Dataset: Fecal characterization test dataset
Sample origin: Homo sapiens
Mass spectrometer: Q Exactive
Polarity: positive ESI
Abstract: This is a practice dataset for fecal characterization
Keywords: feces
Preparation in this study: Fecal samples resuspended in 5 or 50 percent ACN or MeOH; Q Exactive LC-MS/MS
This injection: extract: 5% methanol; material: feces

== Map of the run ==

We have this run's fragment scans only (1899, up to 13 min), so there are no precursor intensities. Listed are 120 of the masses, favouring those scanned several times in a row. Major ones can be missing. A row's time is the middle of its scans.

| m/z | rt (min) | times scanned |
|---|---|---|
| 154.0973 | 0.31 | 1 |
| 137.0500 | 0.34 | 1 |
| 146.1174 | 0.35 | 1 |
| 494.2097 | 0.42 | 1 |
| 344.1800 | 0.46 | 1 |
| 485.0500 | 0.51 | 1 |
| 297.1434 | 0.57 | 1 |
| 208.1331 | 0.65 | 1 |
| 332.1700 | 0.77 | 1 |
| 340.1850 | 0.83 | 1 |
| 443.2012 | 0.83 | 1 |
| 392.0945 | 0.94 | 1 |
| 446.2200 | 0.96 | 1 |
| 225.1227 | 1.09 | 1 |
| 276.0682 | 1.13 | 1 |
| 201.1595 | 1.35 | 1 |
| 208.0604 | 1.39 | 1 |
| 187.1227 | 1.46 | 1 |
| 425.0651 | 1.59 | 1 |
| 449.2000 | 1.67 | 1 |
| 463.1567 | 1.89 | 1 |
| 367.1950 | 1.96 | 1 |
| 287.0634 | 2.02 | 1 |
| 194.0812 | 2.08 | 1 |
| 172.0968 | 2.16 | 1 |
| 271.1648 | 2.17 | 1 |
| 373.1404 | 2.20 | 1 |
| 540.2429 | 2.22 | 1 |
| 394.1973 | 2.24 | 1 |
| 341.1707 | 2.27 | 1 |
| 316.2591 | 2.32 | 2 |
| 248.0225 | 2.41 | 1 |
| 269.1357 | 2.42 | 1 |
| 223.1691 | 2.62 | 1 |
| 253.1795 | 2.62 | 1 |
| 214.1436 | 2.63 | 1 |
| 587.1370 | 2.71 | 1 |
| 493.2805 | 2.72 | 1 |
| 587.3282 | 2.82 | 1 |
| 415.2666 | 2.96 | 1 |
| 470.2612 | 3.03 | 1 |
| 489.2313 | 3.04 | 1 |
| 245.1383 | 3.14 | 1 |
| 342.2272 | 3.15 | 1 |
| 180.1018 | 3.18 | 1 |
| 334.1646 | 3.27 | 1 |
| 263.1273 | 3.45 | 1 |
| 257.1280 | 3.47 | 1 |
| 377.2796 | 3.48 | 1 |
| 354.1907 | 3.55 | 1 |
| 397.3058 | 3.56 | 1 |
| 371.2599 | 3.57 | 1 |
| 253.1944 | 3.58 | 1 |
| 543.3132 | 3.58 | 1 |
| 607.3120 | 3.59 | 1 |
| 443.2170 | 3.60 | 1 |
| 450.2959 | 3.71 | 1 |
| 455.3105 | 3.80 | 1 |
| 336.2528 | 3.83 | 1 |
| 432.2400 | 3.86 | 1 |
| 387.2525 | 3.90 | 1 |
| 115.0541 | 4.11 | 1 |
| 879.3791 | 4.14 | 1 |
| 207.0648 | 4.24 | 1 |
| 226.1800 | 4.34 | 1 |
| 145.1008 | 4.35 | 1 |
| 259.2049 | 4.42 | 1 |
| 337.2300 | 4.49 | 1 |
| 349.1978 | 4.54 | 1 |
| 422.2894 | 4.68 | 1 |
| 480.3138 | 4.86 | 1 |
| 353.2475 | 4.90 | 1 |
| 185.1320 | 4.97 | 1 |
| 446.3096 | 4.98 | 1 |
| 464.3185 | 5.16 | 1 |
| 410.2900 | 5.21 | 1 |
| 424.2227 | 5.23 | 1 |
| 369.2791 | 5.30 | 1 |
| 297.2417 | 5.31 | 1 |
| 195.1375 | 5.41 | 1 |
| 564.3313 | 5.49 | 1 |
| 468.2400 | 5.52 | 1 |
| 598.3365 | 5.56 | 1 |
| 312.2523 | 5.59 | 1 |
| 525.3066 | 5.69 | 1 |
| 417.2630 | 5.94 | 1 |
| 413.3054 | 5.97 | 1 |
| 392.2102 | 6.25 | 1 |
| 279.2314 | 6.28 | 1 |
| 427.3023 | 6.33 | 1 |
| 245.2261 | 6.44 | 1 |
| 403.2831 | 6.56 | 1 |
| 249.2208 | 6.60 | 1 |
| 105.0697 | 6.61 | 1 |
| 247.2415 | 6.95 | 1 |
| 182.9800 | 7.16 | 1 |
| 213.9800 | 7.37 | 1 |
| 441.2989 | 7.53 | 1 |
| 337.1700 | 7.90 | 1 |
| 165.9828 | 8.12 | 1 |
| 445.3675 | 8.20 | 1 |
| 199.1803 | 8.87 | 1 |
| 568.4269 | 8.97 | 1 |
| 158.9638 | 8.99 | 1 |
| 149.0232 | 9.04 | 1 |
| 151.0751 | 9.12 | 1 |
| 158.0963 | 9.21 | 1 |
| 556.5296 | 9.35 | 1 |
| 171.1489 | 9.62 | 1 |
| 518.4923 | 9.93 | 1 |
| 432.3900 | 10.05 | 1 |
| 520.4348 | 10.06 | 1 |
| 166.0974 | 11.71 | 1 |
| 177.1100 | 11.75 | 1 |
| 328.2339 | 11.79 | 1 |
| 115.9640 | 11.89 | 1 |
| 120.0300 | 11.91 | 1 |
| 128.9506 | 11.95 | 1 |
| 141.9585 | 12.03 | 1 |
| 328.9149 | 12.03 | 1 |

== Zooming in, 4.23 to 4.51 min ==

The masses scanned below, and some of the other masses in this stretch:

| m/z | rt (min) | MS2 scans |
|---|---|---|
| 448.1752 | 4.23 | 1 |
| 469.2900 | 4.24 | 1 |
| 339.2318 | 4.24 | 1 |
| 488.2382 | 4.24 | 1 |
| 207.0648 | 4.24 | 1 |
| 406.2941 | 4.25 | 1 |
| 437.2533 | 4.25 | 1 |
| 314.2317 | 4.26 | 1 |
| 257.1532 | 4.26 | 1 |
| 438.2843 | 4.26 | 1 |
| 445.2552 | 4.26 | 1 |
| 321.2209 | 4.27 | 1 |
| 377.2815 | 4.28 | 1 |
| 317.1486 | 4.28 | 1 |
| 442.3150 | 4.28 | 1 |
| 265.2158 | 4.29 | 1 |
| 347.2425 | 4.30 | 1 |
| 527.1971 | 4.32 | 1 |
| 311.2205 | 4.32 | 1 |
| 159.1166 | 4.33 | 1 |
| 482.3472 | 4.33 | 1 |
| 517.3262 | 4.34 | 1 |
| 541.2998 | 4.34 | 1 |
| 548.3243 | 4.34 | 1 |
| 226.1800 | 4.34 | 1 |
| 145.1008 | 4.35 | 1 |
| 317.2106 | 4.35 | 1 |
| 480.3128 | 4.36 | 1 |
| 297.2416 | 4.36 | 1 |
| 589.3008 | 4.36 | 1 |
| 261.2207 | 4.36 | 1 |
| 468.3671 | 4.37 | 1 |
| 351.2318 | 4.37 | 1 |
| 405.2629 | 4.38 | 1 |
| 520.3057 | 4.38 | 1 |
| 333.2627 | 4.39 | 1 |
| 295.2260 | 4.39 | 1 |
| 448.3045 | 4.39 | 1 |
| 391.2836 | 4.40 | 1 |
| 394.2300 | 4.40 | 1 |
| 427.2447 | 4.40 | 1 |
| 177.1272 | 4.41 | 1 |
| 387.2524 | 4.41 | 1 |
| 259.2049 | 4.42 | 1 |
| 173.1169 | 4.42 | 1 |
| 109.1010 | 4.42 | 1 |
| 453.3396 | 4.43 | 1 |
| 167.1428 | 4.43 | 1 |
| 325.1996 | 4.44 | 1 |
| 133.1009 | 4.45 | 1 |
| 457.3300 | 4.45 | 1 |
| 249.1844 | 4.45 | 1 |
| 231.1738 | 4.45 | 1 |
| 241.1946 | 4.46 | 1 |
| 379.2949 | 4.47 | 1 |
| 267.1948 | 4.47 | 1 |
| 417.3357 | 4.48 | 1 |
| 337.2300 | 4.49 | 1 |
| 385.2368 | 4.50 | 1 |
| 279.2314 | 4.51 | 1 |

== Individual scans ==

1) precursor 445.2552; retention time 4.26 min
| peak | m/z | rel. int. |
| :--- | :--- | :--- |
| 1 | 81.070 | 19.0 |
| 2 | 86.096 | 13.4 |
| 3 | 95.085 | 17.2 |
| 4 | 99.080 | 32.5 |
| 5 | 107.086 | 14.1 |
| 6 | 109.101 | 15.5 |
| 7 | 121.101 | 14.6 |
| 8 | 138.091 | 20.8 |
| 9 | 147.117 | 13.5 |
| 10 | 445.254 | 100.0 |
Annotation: Small ions: 147.117 C11H15+, 121.101 C9H13+, 109.101 C8H13+, 107.086 C8H11+, 99.080 C6H11O+, 95.085 C7H11+, 86.096 C5H12N+, 81.070 C6H9+. Commonly read as 86.096 (leucine or isoleucine immonium), though other structures fit. No confident formula. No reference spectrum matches.

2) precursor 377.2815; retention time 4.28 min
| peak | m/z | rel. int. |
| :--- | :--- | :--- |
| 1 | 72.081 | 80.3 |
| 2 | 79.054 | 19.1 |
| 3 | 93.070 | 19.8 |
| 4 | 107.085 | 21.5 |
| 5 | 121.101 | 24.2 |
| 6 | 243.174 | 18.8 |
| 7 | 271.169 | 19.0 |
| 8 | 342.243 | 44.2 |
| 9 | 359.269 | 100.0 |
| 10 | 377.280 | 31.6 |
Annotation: Small ions: 121.101 C9H13+, 107.085 C8H11+, 93.070 C7H9+, 79.054 C6H7+, 72.081 C4H10N+. No confident formula. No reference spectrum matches.

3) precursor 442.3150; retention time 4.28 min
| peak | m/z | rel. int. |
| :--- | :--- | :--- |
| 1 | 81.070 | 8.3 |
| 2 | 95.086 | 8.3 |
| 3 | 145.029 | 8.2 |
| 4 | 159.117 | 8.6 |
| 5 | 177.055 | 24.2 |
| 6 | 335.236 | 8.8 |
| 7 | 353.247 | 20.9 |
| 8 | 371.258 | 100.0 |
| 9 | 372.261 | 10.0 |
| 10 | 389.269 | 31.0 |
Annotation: [M+NH4]+ of C24H40O6; a weak lead is alpha-Phocaecholic acid, CC(CC(O)C(=O)O)C1CCC2C3C(O)CC4CC(O)CCC4(C)C3CC(O)C12C or something close to it. Likely class: Steroids and steroid derivatives.
Fragment ions: m/z 81.070 C6H9+; m/z 95.086 C7H11+; m/z 145.029 C9H5O2+; m/z 159.117 C12H15+; m/z 177.055 C10H9O3+; m/z 353.247 C24H33O2+; m/z 371.258 C24H35O3+; m/z 389.269 C24H37O4+ loss of 2 H2O + NH3
Possible structures for C24H40O6 [M+NH4]+ (probability): alpha-Phocaecholic acid, CC(CC(O)C(=O)O)C1CCC2C3C(O)CC4CC(O)CCC4(C)C3CC(O)C12C, p=29%; CC(CC(O)C(=O)O)C1CC(O)C2C3C(O)CC4CC(O)CCC4(C)C3CCC12C, p=11%; 1b,3a,7b-Trihydroxy-5b-cholanoic acid, CC12CCC3C(C(O)CC4CC(O)CC(O)C43C)C1CCC2C(O)CCCC(=O)O, p=8%; CC(CCC(=O)O)C1CCC2C3C(O)CC4CC(O)CCC4(CO)C3CC(O)C12C, p=4%; CC(CCC(=O)O)C1(O)CCC2C3C(O)CC4CC(O)CCC4(C)C3CC(O)C21C, p=3%; not listed, p=45%

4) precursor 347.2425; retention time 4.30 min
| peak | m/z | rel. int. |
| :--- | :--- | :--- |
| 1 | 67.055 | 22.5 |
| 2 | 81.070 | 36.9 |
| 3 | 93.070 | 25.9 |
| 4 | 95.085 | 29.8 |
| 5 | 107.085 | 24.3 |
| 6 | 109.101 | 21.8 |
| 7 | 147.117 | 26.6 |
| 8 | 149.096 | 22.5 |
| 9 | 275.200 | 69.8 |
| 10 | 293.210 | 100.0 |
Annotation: Likely formula C18H34O6 ([M+H]+, ion C18H35O6+). Likely class: Fatty Acyls.
Fragment ions: m/z 67.055 C5H7+; m/z 81.070 C6H9+; m/z 93.070 C7H9+; m/z 95.085 C7H11+; m/z 107.085 C8H11+; m/z 109.101 C8H13+; m/z 147.117 C11H15+; m/z 149.096 C10H13O+; m/z 275.200 C18H27O2+; m/z 293.210 C18H29O3+ loss of 3 H2O

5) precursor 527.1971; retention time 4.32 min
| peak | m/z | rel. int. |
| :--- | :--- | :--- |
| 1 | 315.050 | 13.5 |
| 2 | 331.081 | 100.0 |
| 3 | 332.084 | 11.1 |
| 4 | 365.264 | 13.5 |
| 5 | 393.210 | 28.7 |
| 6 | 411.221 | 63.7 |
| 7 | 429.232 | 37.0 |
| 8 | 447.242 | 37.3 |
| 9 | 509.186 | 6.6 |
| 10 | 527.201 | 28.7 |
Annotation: Precursor loses SO3 to 447.242. Candidate ion formulas, none certain: C25H36ClN2O6S+ 0.10. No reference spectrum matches.

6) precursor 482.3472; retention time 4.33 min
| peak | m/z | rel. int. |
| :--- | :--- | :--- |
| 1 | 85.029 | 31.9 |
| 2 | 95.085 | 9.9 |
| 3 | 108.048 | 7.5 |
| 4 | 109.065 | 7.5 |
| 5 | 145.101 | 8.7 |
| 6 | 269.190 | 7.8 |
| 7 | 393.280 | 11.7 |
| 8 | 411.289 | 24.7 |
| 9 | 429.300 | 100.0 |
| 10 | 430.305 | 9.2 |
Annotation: Likely formula C27H44O6 ([M+NH4]+, ion C27H48NO6+). Likely class: Steroids and steroid derivatives.
Fragment ions: m/z 85.029 C4H5O2+; m/z 95.085 C7H11+; m/z 109.065 C7H9O+; m/z 145.101 C11H13+; m/z 393.280 C27H37O2+; m/z 411.289 C27H39O3+; m/z 429.300 C27H41O4+ loss of 2 H2O + NH3

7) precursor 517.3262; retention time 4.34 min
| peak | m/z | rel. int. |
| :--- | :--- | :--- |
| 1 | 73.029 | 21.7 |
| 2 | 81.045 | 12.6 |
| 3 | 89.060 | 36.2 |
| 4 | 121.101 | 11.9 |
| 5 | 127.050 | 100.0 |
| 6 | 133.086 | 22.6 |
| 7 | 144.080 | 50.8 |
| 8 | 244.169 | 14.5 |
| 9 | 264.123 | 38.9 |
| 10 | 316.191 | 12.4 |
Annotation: Candidate ion formulas, none certain: C29H45N2O6+ 0.72. If C29H45N2O6+: peaks explained: 316.191 C19H26NO3+, 264.123 C14H18NO4+, 244.169 C16H22NO+, 144.080 C10H10N+, 127.050 C5H7N2O2+, 121.101 C9H13+, 81.045 C4H5N2+, 73.029 C3H5O2+. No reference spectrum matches.

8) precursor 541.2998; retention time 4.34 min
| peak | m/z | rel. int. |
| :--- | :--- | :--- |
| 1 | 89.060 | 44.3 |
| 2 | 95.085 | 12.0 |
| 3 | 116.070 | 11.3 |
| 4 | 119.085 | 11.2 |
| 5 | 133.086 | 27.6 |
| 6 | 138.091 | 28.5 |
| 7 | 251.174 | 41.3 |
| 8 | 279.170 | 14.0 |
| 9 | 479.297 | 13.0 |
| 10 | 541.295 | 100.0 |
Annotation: Small ions: 138.091 C8H12NO+, 133.086 C6H13O3+, 119.085 C9H11+, 116.070 C5H10NO2+, 95.085 C7H11+, 89.060 C4H9O2+. Commonly read as 133.086 (polyethylene glycol unit), 89.060 (polyethylene glycol unit), though other structures fit. No confident formula. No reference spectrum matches.

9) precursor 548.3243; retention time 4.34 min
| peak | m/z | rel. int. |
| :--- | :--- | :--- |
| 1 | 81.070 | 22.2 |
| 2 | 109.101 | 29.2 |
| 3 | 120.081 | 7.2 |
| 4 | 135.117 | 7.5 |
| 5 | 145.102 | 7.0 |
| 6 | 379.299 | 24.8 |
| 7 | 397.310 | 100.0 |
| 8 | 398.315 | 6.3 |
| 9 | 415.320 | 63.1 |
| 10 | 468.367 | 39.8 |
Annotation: Ion formula C27H50NO8S+; adduct and structure open.

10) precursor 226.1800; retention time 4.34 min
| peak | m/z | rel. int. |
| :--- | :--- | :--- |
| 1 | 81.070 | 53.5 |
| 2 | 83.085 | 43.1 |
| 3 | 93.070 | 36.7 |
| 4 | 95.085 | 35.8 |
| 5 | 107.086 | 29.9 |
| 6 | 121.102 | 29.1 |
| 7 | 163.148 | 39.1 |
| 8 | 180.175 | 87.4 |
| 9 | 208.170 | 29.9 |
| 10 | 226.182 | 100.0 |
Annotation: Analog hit: FA 13:1;O2 | [M+H-H2O]+ | delta -0.9840 | +HN -O. Ion formula C13H24NO2+. The link is tentative.
Fragment ions: m/z 81.070 C6H9+; m/z 83.085 C6H11+; m/z 93.070 C7H9+; m/z 95.085 C7H11+; m/z 107.086 C8H11+; m/z 121.102 C9H13+; m/z 163.148 C12H19+ loss of CH5NO2; m/z 180.175 C12H22N+ loss of CH2O2; m/z 226.182 C13H24NO2+ precursor

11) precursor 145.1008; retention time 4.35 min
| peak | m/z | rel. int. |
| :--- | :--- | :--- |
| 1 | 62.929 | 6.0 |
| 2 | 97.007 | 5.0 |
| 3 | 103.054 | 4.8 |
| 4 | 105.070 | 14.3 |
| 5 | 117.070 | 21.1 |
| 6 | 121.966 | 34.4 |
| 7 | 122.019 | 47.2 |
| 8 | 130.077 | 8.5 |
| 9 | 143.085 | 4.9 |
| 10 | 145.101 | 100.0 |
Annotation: Ion formula C11H13+; adduct and structure open. This scan alone may not settle the call.

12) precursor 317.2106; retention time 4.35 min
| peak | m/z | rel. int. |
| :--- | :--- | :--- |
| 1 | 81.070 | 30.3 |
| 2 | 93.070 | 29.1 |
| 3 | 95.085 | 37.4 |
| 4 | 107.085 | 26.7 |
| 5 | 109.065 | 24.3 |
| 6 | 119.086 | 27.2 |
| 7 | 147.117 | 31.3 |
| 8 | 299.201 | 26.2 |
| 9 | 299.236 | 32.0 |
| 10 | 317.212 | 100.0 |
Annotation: Ion formula C20H29O3+; adduct and structure open.
Fragment ions: m/z 81.070 C6H9+; m/z 93.070 C7H9+; m/z 95.085 C7H11+; m/z 107.085 C8H11+; m/z 109.065 C7H9O+; m/z 119.086 C9H11+; m/z 147.117 C11H15+; m/z 299.201 C20H27O2+ loss of H2O; m/z 317.212 C20H29O3+ precursor
Possible structures for C20H28O3 [M+H]+ (probability): hydroxyretinoate, CC(C=CC1=C(C)C(O)CCC1(C)C)=CC=CC(C)=CC(=O)O, p=41%; not listed, p=59%

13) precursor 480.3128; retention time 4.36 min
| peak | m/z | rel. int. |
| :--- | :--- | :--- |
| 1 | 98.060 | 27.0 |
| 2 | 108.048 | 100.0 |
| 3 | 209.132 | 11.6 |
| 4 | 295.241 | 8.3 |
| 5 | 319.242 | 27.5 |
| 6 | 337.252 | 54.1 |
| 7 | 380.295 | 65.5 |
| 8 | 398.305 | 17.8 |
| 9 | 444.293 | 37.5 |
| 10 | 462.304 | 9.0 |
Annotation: Tentative composition C27H46NO4S+. Likely class: Steroids and steroid derivatives.
Fragment ions: m/z 98.060 C5H8NO+; m/z 108.048 C3H10NOS+; m/z 209.132 C16H17+; m/z 295.241 C22H31+; m/z 319.242 C24H31+; m/z 337.252 C24H33O+; m/z 380.295 C26H38NO+; m/z 398.305 C26H40NO2+; m/z 444.293 C27H42NO2S+ loss of 2 H2O; m/z 462.304 C27H44NO3S+ loss of H2O
Possible structures (probability): CC(CCC(=O)NCCS(C)=O)C1CCC2C3C=CC4CC(O)CCC4(C)C3CC(O)C12C as [M+H]+ (in silico), p=11%; CC(CCC(=O)NCCS(C)=O)C1CCC2C3C(O)CC4CC(O)CCC4(C)C3CC(O)C12C as [M+H-H2O]+, p=5%; CC(CCC(=O)NCCS(C)=O)C1CCC2C3C(O)CC4CC(=O)CCC4(C)C3CCC12C as [M+H]+ (in silico), p=4%; not listed, p=80%

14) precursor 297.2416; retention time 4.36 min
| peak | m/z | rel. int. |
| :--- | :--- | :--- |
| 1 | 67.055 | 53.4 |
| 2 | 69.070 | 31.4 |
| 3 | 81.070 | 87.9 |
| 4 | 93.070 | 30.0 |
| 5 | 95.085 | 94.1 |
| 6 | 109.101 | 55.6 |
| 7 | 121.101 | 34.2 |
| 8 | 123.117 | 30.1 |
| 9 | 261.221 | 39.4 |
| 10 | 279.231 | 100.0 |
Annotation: Ion formula C18H33O3+; adduct and structure open.
Fragment ions: m/z 67.055 C5H7+; m/z 69.070 C5H9+; m/z 81.070 C6H9+; m/z 93.070 C7H9+; m/z 95.085 C7H11+; m/z 109.101 C8H13+; m/z 121.101 C9H13+; m/z 123.117 C9H15+; m/z 261.221 C18H29O+ loss of 2 H2O; m/z 279.231 C18H31O2+ loss of H2O

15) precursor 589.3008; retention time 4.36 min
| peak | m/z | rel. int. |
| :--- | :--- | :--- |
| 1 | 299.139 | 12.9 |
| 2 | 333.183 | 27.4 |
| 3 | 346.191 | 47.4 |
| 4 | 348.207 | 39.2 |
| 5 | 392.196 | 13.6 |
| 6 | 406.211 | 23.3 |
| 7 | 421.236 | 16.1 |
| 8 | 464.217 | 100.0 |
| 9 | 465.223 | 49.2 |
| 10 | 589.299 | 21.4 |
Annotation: Likely formula C33H40N4O6 ([M+H]+, ion C33H41N4O6+). Likely class: Tetrapyrroles and derivatives.
Fragment ions: m/z 299.139 C17H19N2O3+; m/z 333.183 C21H23N3O+•; m/z 346.191 C22H24N3O+; m/z 348.207 C22H26N3O+; m/z 392.196 C23H26N3O3+; m/z 406.211 C21H30N2O6+•; m/z 464.217 C26H30N3O5+; m/z 589.299 C33H41N4O6+ precursor
Possible structures for C33H40N4O6 [M+H]+ (probability): CC=C1C(=CC2=NC(=Cc3[nH]c(CC4NC(=O)C(CC)=C4C)c(C)c3CCC(=O)O)C(CCC(=O)O)=C2C)NC(=O)C1C (in silico), p=10%; not listed, p=90%

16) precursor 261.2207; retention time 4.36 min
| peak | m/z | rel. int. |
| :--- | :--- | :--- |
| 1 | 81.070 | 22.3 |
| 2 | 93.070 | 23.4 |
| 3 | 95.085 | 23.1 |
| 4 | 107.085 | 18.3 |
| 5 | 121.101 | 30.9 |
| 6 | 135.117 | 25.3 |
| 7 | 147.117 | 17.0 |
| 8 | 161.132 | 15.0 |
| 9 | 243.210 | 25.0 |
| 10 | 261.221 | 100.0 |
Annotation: Ion formula C18H29O+; adduct and structure open.
Fragment ions: m/z 81.070 C6H9+; m/z 93.070 C7H9+; m/z 95.085 C7H11+; m/z 107.085 C8H11+; m/z 121.101 C9H13+; m/z 135.117 C10H15+; m/z 147.117 C11H15+; m/z 161.132 C12H17+; m/z 243.210 C18H27+ loss of H2O; m/z 261.221 C18H29O+ precursor

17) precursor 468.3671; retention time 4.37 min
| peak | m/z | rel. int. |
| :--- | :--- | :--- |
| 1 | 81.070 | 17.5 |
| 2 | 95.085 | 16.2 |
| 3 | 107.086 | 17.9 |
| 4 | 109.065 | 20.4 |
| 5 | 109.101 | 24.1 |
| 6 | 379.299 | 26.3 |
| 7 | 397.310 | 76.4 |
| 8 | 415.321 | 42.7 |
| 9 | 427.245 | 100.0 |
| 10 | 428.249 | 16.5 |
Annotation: Likely formula C27H46O5 ([M+NH4]+, ion C27H50NO5+). Likely class: Steroids and steroid derivatives.
Fragment ions: m/z 81.070 C6H9+; m/z 95.085 C7H11+; m/z 107.086 C8H11+; m/z 109.065 C7H9O+; m/z 109.101 C8H13+; m/z 379.299 C27H39O+; m/z 397.310 C27H41O2+; m/z 415.321 C27H43O3+ loss of 2 H2O + NH3

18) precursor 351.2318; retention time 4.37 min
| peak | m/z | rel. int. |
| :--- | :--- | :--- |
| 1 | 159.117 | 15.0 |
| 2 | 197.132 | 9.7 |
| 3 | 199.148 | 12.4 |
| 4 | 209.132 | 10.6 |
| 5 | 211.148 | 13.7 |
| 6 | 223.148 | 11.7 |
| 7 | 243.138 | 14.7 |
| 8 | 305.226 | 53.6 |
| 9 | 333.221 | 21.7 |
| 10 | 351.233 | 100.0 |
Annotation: Ion formula C24H31O2+; adduct and structure open. Likely class: Steroids and steroid derivatives. May be an in-source fragment.
Fragment ions: m/z 159.117 C12H15+; m/z 197.132 C15H17+; m/z 199.148 C15H19+; m/z 209.132 C16H17+; m/z 211.148 C16H19+; m/z 223.148 C17H19+; m/z 243.138 C16H19O2+; m/z 305.226 C23H29+ loss of CH2O2; m/z 333.221 C24H29O+ loss of H2O; m/z 351.233 C24H31O2+ precursor

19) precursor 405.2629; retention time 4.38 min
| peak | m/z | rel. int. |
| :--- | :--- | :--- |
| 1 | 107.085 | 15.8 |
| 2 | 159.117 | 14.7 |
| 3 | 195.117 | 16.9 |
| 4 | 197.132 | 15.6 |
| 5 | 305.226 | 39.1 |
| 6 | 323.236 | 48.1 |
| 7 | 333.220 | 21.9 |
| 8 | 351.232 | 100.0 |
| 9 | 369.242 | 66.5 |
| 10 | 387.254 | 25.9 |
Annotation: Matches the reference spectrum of 3a-7,12-diketo-cholanic-acid. Formula C24H36O5, ion [M+H]+, structure CC(CCC(=O)O)C1CCC2C3C(=O)CC4CC(O)CCC4(C)C3CC(=O)C12C. (Lipids and lipid-like molecules > Steroids and steroid derivatives).
Fragment ions: m/z 107.085 C8H11+; m/z 159.117 C12H15+; m/z 195.117 C15H15+; m/z 197.132 C15H17+; m/z 305.226 C23H29+; m/z 323.236 C23H31O+; m/z 351.232 C24H31O2+ loss of 3 H2O; m/z 369.242 C24H33O3+ loss of 2 H2O; m/z 387.254 C24H35O4+ loss of H2O

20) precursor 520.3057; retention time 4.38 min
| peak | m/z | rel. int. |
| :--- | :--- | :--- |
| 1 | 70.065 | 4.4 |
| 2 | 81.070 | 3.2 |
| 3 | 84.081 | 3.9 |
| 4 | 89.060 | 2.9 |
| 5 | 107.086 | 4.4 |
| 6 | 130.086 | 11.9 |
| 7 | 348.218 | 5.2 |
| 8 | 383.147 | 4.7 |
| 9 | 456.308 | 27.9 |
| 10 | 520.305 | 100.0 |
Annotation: Likely formula C27H47NO5S ([M+Na]+, ion C27H47NNaO5S+). Likely class: Steroids and steroid derivatives. This ion alone may not settle the call.
Fragment ions: m/z 70.065 C4H8N+; m/z 81.070 C6H9+; m/z 84.081 C5H10N+; m/z 107.086 C8H11+; m/z 130.086 C6H12NO2+; m/z 348.218 C20H30NO4+; m/z 456.308 C26H43NNaO4+ loss of CH4OS; m/z 520.305 C27H47NNaO5S+ precursor

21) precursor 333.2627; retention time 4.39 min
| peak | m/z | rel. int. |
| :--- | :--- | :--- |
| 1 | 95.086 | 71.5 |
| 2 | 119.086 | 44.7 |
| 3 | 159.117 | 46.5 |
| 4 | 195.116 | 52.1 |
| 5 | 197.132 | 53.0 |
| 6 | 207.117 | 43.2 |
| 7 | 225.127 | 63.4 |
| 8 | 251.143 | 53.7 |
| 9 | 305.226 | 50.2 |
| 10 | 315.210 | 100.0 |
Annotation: Tentative composition C18H37O5+. This ion alone may not settle the call.

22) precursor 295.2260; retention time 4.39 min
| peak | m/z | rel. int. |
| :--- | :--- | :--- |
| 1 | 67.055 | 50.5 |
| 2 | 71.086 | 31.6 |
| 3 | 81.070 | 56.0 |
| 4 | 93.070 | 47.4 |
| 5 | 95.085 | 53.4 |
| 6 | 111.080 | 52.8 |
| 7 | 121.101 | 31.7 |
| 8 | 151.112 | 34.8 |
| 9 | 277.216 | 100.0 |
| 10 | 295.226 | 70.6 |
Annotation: Ion formula C18H31O3+; adduct and structure open.
Fragment ions: m/z 67.055 C5H7+; m/z 71.086 C5H11+; m/z 81.070 C6H9+; m/z 93.070 C7H9+; m/z 95.085 C7H11+; m/z 111.080 C7H11O+; m/z 121.101 C9H13+; m/z 151.112 C10H15O+; m/z 277.216 C18H29O2+ loss of H2O; m/z 295.226 C18H31O3+ precursor

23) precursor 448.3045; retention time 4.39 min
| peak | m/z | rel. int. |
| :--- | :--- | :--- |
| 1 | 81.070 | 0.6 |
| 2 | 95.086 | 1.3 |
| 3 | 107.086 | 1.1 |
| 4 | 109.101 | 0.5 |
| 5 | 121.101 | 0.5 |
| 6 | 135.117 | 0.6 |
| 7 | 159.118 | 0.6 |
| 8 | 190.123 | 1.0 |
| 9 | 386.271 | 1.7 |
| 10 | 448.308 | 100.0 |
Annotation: Ion formula C26H42NO5+; adduct and structure open.
Fragment ions: m/z 81.070 C6H9+; m/z 95.086 C7H11+; m/z 107.086 C8H11+; m/z 109.101 C8H13+; m/z 121.101 C9H13+; m/z 135.117 C10H15+; m/z 159.118 C12H15+; m/z 190.123 C12H16NO+; m/z 448.308 C26H42NO5+ precursor

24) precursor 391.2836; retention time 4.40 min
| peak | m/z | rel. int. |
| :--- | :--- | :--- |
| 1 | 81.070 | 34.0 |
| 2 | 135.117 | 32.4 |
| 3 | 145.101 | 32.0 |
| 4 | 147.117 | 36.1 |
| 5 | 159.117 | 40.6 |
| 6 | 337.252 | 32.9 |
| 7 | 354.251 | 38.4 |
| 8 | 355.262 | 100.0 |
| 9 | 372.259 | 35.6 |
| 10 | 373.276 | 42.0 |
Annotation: Likely formula C24H38O4 ([M+H]+, ion C24H39O4+). Likely class: Steroids and steroid derivatives.
Fragment ions: m/z 81.070 C6H9+; m/z 135.117 C10H15+; m/z 145.101 C11H13+; m/z 147.117 C11H15+; m/z 159.117 C12H15+; m/z 337.252 C24H33O+ loss of 3 H2O; m/z 355.262 C24H35O2+ loss of 2 H2O
Possible structures for C24H38O4 [M+H]+ (probability): CC(CCC(=O)O)C1CCC2C3CC(=O)C4CC(O)CCC4(C)C3CCC12C, p=9%; 3beta,7beta-Dihydroxychol-5-en-24-oic Acid, CC(CCC(=O)O)C1CCC2C3C(O)C=C4CC(O)CCC4(C)C3CCC12C, p=5%; not listed, p=86%

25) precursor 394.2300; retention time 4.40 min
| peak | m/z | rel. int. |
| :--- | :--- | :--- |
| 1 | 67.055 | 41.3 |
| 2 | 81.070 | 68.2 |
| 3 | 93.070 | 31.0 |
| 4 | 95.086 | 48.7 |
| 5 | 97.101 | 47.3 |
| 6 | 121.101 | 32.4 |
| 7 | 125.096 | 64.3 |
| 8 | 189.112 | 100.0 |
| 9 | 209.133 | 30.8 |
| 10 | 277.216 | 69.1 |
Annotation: Small ions: 125.096 C8H13O+, 121.101 C9H13+, 97.101 C7H13+, 95.086 C7H11+, 93.070 C7H9+, 81.070 C6H9+, 67.055 C5H7+. No confident formula. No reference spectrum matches.

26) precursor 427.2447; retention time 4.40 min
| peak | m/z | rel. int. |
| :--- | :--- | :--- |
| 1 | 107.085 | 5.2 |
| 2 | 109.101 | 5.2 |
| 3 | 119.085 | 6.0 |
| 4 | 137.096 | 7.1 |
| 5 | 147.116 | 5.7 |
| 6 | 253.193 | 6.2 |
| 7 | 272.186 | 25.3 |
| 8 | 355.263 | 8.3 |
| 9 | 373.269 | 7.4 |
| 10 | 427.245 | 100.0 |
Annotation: Comes out with scan 19, and the two masses fit one molecule, C24H36O5, as [M+H]+ there and [M+Na]+ here. Going by this scan only: Small ions: 147.116 C11H15+, 137.096 C9H13O+, 119.085 C9H11+, 109.101 C8H13+, 107.085 C8H11+. No confident formula. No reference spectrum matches.

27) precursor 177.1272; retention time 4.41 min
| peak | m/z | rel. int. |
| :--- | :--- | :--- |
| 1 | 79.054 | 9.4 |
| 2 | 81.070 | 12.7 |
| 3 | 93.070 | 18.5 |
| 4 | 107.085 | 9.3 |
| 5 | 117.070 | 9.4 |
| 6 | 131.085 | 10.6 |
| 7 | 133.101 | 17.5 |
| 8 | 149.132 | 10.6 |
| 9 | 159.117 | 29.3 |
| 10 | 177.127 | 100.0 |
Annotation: Ion formula C12H17O+; adduct and structure open.
Fragment ions: m/z 79.054 C6H7+ loss of C6H10O; m/z 81.070 C6H9+ loss of C6H8O; m/z 93.070 C7H9+ loss of C5H8O; m/z 107.085 C8H11+ loss of C4H6O; m/z 117.070 C9H9+ loss of C3H8O; m/z 131.085 C10H11+ loss of C2H6O; m/z 133.101 C10H13+ loss of C2H4O; m/z 149.132 C11H17+ loss of CO; m/z 159.117 C12H15+ loss of H2O; m/z 177.127 C12H17O+ precursor

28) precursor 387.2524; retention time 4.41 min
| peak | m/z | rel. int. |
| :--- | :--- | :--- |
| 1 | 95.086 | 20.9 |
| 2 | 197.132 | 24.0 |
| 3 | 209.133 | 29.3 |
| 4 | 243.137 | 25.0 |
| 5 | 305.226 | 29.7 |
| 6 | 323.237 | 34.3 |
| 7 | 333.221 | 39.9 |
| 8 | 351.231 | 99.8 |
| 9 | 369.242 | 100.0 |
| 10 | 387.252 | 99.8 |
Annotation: Comes out with scan 19, and together they fit one molecule, C24H36O5, as [M+H]+ there and [M+H-H2O]+ here. The ion is then C24H35O4+.
Fragment ions: m/z 95.086 C7H11+; m/z 197.132 C15H17+; m/z 209.133 C16H17+; m/z 243.137 C16H19O2+; m/z 305.226 C23H29+; m/z 323.237 C23H31O+ loss of CH2O2 + H2O; m/z 333.221 C24H29O+ loss of 3 H2O; m/z 351.231 C24H31O2+ loss of 2 H2O; m/z 369.242 C24H33O3+ loss of H2O; m/z 387.252 C24H35O4+ precursor

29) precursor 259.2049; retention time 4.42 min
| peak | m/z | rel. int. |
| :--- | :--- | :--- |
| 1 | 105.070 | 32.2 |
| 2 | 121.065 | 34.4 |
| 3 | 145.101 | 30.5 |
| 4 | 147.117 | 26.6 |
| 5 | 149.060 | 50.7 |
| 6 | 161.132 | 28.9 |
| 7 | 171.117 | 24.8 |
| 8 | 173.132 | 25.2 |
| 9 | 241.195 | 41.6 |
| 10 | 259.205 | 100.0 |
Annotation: Ion formula C18H27O+; adduct and structure open.
Fragment ions: m/z 105.070 C8H9+; m/z 121.065 C8H9O+; m/z 145.101 C11H13+; m/z 147.117 C11H15+; m/z 161.132 C12H17+ loss of C6H10O; m/z 171.117 C13H15+ loss of C5H12O; m/z 173.132 C13H17+ loss of C5H10O; m/z 241.195 C18H25+ loss of H2O; m/z 259.205 C18H27O+ precursor

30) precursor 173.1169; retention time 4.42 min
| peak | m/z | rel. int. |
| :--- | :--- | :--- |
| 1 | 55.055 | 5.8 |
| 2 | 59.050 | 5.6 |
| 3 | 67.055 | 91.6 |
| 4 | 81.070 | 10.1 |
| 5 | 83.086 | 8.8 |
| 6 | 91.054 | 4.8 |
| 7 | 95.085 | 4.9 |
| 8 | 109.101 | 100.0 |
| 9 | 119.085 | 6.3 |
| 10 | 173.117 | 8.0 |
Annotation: Ion formula C9H17O3+; adduct and structure open.
Fragment ions: m/z 55.055 C4H7+; m/z 59.050 C3H7O+; m/z 67.055 C5H7+; m/z 81.070 C6H9+ loss of C3H8O3; m/z 83.086 C6H11+ loss of C3H6O3; m/z 91.054 C7H7+; m/z 95.085 C7H11+ loss of C2H6O3; m/z 109.101 C8H13+ loss of CH2O2 + H2O; m/z 119.085 C9H11+ loss of 3 H2O; m/z 173.117 C9H17O3+ precursor

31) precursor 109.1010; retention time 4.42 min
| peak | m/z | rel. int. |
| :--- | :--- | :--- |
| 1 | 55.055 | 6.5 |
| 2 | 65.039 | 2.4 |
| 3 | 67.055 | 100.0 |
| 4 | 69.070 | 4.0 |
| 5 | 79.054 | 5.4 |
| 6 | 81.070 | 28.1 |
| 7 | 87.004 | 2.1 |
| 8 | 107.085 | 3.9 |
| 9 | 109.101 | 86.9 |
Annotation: Ion formula C8H13+; adduct and structure open.
Fragment ions: m/z 55.055 C4H7+ loss of C4H6; m/z 67.055 C5H7+ loss of C3H6; m/z 69.070 C5H9+ loss of C3H4; m/z 79.054 C6H7+ loss of C2H6; m/z 81.070 C6H9+ loss of C2H4; m/z 109.101 C8H13+ precursor

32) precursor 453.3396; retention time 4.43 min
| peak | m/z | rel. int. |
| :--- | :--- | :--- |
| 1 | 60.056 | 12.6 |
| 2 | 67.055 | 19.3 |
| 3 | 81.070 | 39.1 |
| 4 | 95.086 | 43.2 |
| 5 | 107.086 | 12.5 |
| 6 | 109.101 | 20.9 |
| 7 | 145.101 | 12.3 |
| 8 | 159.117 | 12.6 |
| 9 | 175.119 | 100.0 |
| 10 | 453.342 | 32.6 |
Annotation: Small ions: 159.117 C12H15+, 145.101 C11H13+, 109.101 C8H13+, 107.086 C8H11+, 95.086 C7H11+, 81.070 C6H9+, 67.055 C5H7+. No confident formula. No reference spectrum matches.

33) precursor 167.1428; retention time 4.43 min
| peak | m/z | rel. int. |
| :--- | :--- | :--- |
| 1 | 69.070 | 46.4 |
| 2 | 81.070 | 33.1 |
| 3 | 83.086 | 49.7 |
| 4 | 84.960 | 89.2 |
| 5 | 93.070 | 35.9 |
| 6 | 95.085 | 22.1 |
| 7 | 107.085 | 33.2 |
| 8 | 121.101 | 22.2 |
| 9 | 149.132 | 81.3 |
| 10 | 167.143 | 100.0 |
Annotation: Ion formula C11H19O+; adduct and structure open.
Fragment ions: m/z 69.070 C5H9+ loss of C6H10O; m/z 81.070 C6H9+ loss of C5H10O; m/z 83.086 C6H11+ loss of C5H8O; m/z 93.070 C7H9+ loss of C4H10O; m/z 95.085 C7H11+ loss of C4H8O; m/z 107.085 C8H11+ loss of C3H8O; m/z 121.101 C9H13+ loss of C2H6O; m/z 149.132 C11H17+ loss of H2O; m/z 167.143 C11H19O+ precursor

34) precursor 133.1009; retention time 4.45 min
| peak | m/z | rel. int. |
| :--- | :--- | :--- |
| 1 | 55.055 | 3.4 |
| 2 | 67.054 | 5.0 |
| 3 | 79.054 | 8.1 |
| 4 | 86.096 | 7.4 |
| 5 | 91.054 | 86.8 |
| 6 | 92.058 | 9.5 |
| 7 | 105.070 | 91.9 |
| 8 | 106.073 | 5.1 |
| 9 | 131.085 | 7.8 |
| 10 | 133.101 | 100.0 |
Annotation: Ion formula C10H13+; adduct and structure open.
Fragment ions: m/z 67.054 C5H7+ loss of C5H6; m/z 79.054 C6H7+ loss of C4H6; m/z 91.054 C7H7+ loss of C3H6; m/z 105.070 C8H9+ loss of C2H4; m/z 133.101 C10H13+ precursor

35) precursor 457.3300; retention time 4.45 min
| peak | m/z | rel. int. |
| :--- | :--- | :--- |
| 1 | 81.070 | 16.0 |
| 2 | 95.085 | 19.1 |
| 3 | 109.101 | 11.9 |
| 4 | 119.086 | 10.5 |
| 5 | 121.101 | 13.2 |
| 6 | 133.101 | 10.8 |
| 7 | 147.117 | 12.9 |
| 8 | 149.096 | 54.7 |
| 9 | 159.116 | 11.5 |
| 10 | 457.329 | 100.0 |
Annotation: Ion formula C29H45O4+; adduct and structure open. This scan alone may not settle the call.
Fragment ions: m/z 81.070 C6H9+; m/z 95.085 C7H11+; m/z 109.101 C8H13+; m/z 119.086 C9H11+; m/z 121.101 C9H13+; m/z 133.101 C10H13+; m/z 147.117 C11H15+; m/z 149.096 C10H13O+; m/z 159.116 C12H15+; m/z 457.329 C29H45O4+ precursor

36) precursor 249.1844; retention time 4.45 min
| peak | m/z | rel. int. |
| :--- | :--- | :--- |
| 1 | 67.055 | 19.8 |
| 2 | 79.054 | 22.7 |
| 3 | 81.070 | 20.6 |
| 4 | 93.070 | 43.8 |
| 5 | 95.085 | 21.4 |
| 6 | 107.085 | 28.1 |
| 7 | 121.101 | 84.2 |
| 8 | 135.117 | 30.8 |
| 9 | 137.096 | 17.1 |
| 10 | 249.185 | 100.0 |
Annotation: Ion formula C16H25O2+; adduct and structure open.
Fragment ions: m/z 67.055 C5H7+; m/z 79.054 C6H7+; m/z 81.070 C6H9+; m/z 93.070 C7H9+; m/z 95.085 C7H11+; m/z 107.085 C8H11+; m/z 121.101 C9H13+; m/z 135.117 C10H15+; m/z 137.096 C9H13O+; m/z 249.185 C16H25O2+ precursor

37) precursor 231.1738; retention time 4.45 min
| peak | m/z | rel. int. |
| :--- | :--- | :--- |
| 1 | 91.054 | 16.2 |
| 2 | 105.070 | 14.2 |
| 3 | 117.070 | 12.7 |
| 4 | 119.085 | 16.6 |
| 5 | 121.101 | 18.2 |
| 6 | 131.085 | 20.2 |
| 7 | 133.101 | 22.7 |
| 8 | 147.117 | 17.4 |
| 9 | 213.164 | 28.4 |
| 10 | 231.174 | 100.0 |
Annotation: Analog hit: FA 18:3 | [M+H-H2O]+ | delta -30.0470 | -C2H6. That gives C16H23O+. The formula is firmer than the structure.
Fragment ions: m/z 91.054 C7H7+; m/z 105.070 C8H9+; m/z 117.070 C9H9+; m/z 119.085 C9H11+; m/z 121.101 C9H13+; m/z 131.085 C10H11+; m/z 133.101 C10H13+ loss of C6H10O; m/z 147.117 C11H15+ loss of C5H8O; m/z 213.164 C16H21+ loss of H2O; m/z 231.174 C16H23O+ precursor

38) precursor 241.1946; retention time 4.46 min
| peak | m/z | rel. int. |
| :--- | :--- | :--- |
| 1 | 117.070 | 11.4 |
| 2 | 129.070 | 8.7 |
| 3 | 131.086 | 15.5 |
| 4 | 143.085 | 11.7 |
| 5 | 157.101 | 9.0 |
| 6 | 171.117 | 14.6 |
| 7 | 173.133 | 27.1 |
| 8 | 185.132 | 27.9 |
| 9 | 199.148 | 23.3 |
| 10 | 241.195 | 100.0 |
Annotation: Ion formula C18H25+; adduct and structure open.
Fragment ions: m/z 117.070 C9H9+; m/z 129.070 C10H9+; m/z 131.086 C10H11+; m/z 143.085 C11H11+ loss of C7H14; m/z 157.101 C12H13+ loss of C6H12; m/z 171.117 C13H15+ loss of C5H10; m/z 173.133 C13H17+ loss of C5H8; m/z 185.132 C14H17+ loss of C4H8; m/z 199.148 C15H19+ loss of C3H6; m/z 241.195 C18H25+ precursor

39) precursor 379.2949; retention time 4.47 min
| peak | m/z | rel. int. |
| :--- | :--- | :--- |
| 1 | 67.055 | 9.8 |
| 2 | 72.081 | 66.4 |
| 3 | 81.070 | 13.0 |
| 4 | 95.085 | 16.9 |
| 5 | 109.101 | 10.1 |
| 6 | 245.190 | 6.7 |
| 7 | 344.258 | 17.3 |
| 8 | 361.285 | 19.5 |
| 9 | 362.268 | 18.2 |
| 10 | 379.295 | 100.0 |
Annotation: Likely formula C22H38N2O3 ([M+H]+, ion C22H39N2O3+).
Fragment ions: m/z 67.055 C5H7+; m/z 72.081 C4H10N+; m/z 81.070 C6H9+; m/z 95.085 C7H11+; m/z 109.101 C8H13+; m/z 245.190 C17H25O+; m/z 344.258 C22H34NO2+ loss of H2O + NH3; m/z 361.285 C22H37N2O2+ loss of H2O; m/z 362.268 C22H36NO3+ loss of NH3; m/z 379.295 C22H39N2O3+ precursor

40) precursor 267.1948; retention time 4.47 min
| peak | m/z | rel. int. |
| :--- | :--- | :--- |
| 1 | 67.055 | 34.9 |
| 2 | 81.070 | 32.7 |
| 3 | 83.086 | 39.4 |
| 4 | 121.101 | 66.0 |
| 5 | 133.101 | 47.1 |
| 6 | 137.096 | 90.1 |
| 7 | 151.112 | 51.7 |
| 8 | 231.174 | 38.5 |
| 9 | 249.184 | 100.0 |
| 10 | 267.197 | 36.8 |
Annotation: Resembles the [M+H-2H2O]+ spectrum of FA 18:2;O3 (m/z 293.2111); the precursor differs by -C2H2. Ion formula C16H27O3+. Treat the relationship as a lead only.
Fragment ions: m/z 67.055 C5H7+; m/z 81.070 C6H9+; m/z 83.086 C6H11+; m/z 121.101 C9H13+; m/z 133.101 C10H13+; m/z 137.096 C9H13O+; m/z 151.112 C10H15O+; m/z 231.174 C16H23O+ loss of 2 H2O; m/z 249.184 C16H25O2+ loss of H2O; m/z 267.197 C16H27O3+ precursor

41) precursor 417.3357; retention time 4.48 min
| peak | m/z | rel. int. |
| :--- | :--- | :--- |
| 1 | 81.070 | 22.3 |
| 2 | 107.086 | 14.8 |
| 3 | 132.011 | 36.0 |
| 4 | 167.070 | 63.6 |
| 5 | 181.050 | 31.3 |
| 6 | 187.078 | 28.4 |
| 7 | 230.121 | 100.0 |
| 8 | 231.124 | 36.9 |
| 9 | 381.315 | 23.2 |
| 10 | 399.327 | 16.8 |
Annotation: Ion formula C27H45O3+; adduct and structure open. Likely class: Steroids and steroid derivatives.
Fragment ions: m/z 81.070 C6H9+; m/z 107.086 C8H11+; m/z 167.070 C9H11O3+; m/z 381.315 C27H41O+ loss of 2 H2O; m/z 399.327 C27H43O2+ loss of H2O

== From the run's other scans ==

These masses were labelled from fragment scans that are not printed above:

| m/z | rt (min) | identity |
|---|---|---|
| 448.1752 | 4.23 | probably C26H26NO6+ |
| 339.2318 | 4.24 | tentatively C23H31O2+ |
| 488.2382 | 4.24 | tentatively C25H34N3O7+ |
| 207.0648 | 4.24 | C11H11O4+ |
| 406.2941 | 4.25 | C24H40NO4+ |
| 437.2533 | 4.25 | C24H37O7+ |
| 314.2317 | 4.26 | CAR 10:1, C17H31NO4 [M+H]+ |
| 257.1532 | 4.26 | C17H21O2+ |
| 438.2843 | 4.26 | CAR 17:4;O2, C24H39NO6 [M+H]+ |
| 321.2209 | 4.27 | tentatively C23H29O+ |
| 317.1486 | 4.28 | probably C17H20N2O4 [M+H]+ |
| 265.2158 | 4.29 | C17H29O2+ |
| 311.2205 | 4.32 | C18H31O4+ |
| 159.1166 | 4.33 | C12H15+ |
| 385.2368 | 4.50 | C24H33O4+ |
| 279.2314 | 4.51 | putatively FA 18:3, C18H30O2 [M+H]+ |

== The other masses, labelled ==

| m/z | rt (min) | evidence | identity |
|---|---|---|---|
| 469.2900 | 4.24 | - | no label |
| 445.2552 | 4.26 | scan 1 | no label |
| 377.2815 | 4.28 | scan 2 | no label |
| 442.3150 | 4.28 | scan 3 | tentatively alpha-Phocaecholic acid or an isomer, C24H40O6 [M+NH4]+ |
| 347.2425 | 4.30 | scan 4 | probably C18H34O6 [M+H]+ |
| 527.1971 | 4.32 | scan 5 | no label |
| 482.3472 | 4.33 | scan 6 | probably C27H44O6 [M+NH4]+ |
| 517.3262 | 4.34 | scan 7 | no label |
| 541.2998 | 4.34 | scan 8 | no label |
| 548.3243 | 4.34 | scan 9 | probably C27H50NO8S+ |
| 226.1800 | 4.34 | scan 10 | C13H24NO2+ |
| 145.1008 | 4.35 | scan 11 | probably C11H13+ |
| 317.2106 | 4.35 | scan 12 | C20H29O3+ |
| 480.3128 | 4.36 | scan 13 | tentatively C27H46NO4S+ |
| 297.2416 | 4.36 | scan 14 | C18H33O3+ |
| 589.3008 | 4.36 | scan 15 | probably C33H40N4O6 [M+H]+ |
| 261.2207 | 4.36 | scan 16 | C18H29O+ |
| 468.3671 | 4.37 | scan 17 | probably C27H46O5 [M+NH4]+ |
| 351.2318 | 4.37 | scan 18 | C24H31O2+ |
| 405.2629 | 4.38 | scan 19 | putatively 3a-7,12-diketo-cholanic-acid, C24H36O5 [M+H]+ |
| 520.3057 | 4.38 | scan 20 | probably C27H47NO5S [M+Na]+ |
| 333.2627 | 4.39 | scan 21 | tentatively C18H37O5+ |
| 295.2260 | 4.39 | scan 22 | C18H31O3+ |
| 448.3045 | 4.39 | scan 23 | C26H42NO5+ |
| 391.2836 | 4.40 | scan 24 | probably C24H38O4 [M+H]+ |
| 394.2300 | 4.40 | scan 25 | no label |
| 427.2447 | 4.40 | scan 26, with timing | probably [M+Na]+ of the molecule that gives 405.2629 (putatively 3a-7,12-diketo-cholanic-acid) |
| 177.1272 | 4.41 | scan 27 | C12H17O+ |
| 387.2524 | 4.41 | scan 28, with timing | probably [M+H-H2O]+ of the molecule that gives 405.2629 (putatively 3a-7,12-diketo-cholanic-acid) |
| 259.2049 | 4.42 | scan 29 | C18H27O+ |
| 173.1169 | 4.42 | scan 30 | C9H17O3+ |
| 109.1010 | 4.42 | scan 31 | C8H13+ |
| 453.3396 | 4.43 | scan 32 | no label |
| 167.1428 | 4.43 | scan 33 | C11H19O+ |
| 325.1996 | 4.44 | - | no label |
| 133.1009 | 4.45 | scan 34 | C10H13+ |
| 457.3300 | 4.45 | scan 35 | probably C29H45O4+ |
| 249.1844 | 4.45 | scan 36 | C16H25O2+ |
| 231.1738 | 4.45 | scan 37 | C16H23O+ |
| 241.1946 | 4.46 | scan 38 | C18H25+ |
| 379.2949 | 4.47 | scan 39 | probably C22H38N2O3 [M+H]+ |
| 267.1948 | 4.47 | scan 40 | C16H27O3+ |
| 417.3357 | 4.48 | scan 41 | C27H45O3+ |
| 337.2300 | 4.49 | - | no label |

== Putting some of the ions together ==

- At 4.38 min, 3 masses probably come from one molecule, putatively 3a-7,12-diketo-cholanic-acid (C24H36O5): 405.2629 [M+H]+, 427.2447 [M+Na]+ and 387.2524 [M+H-H2O]+.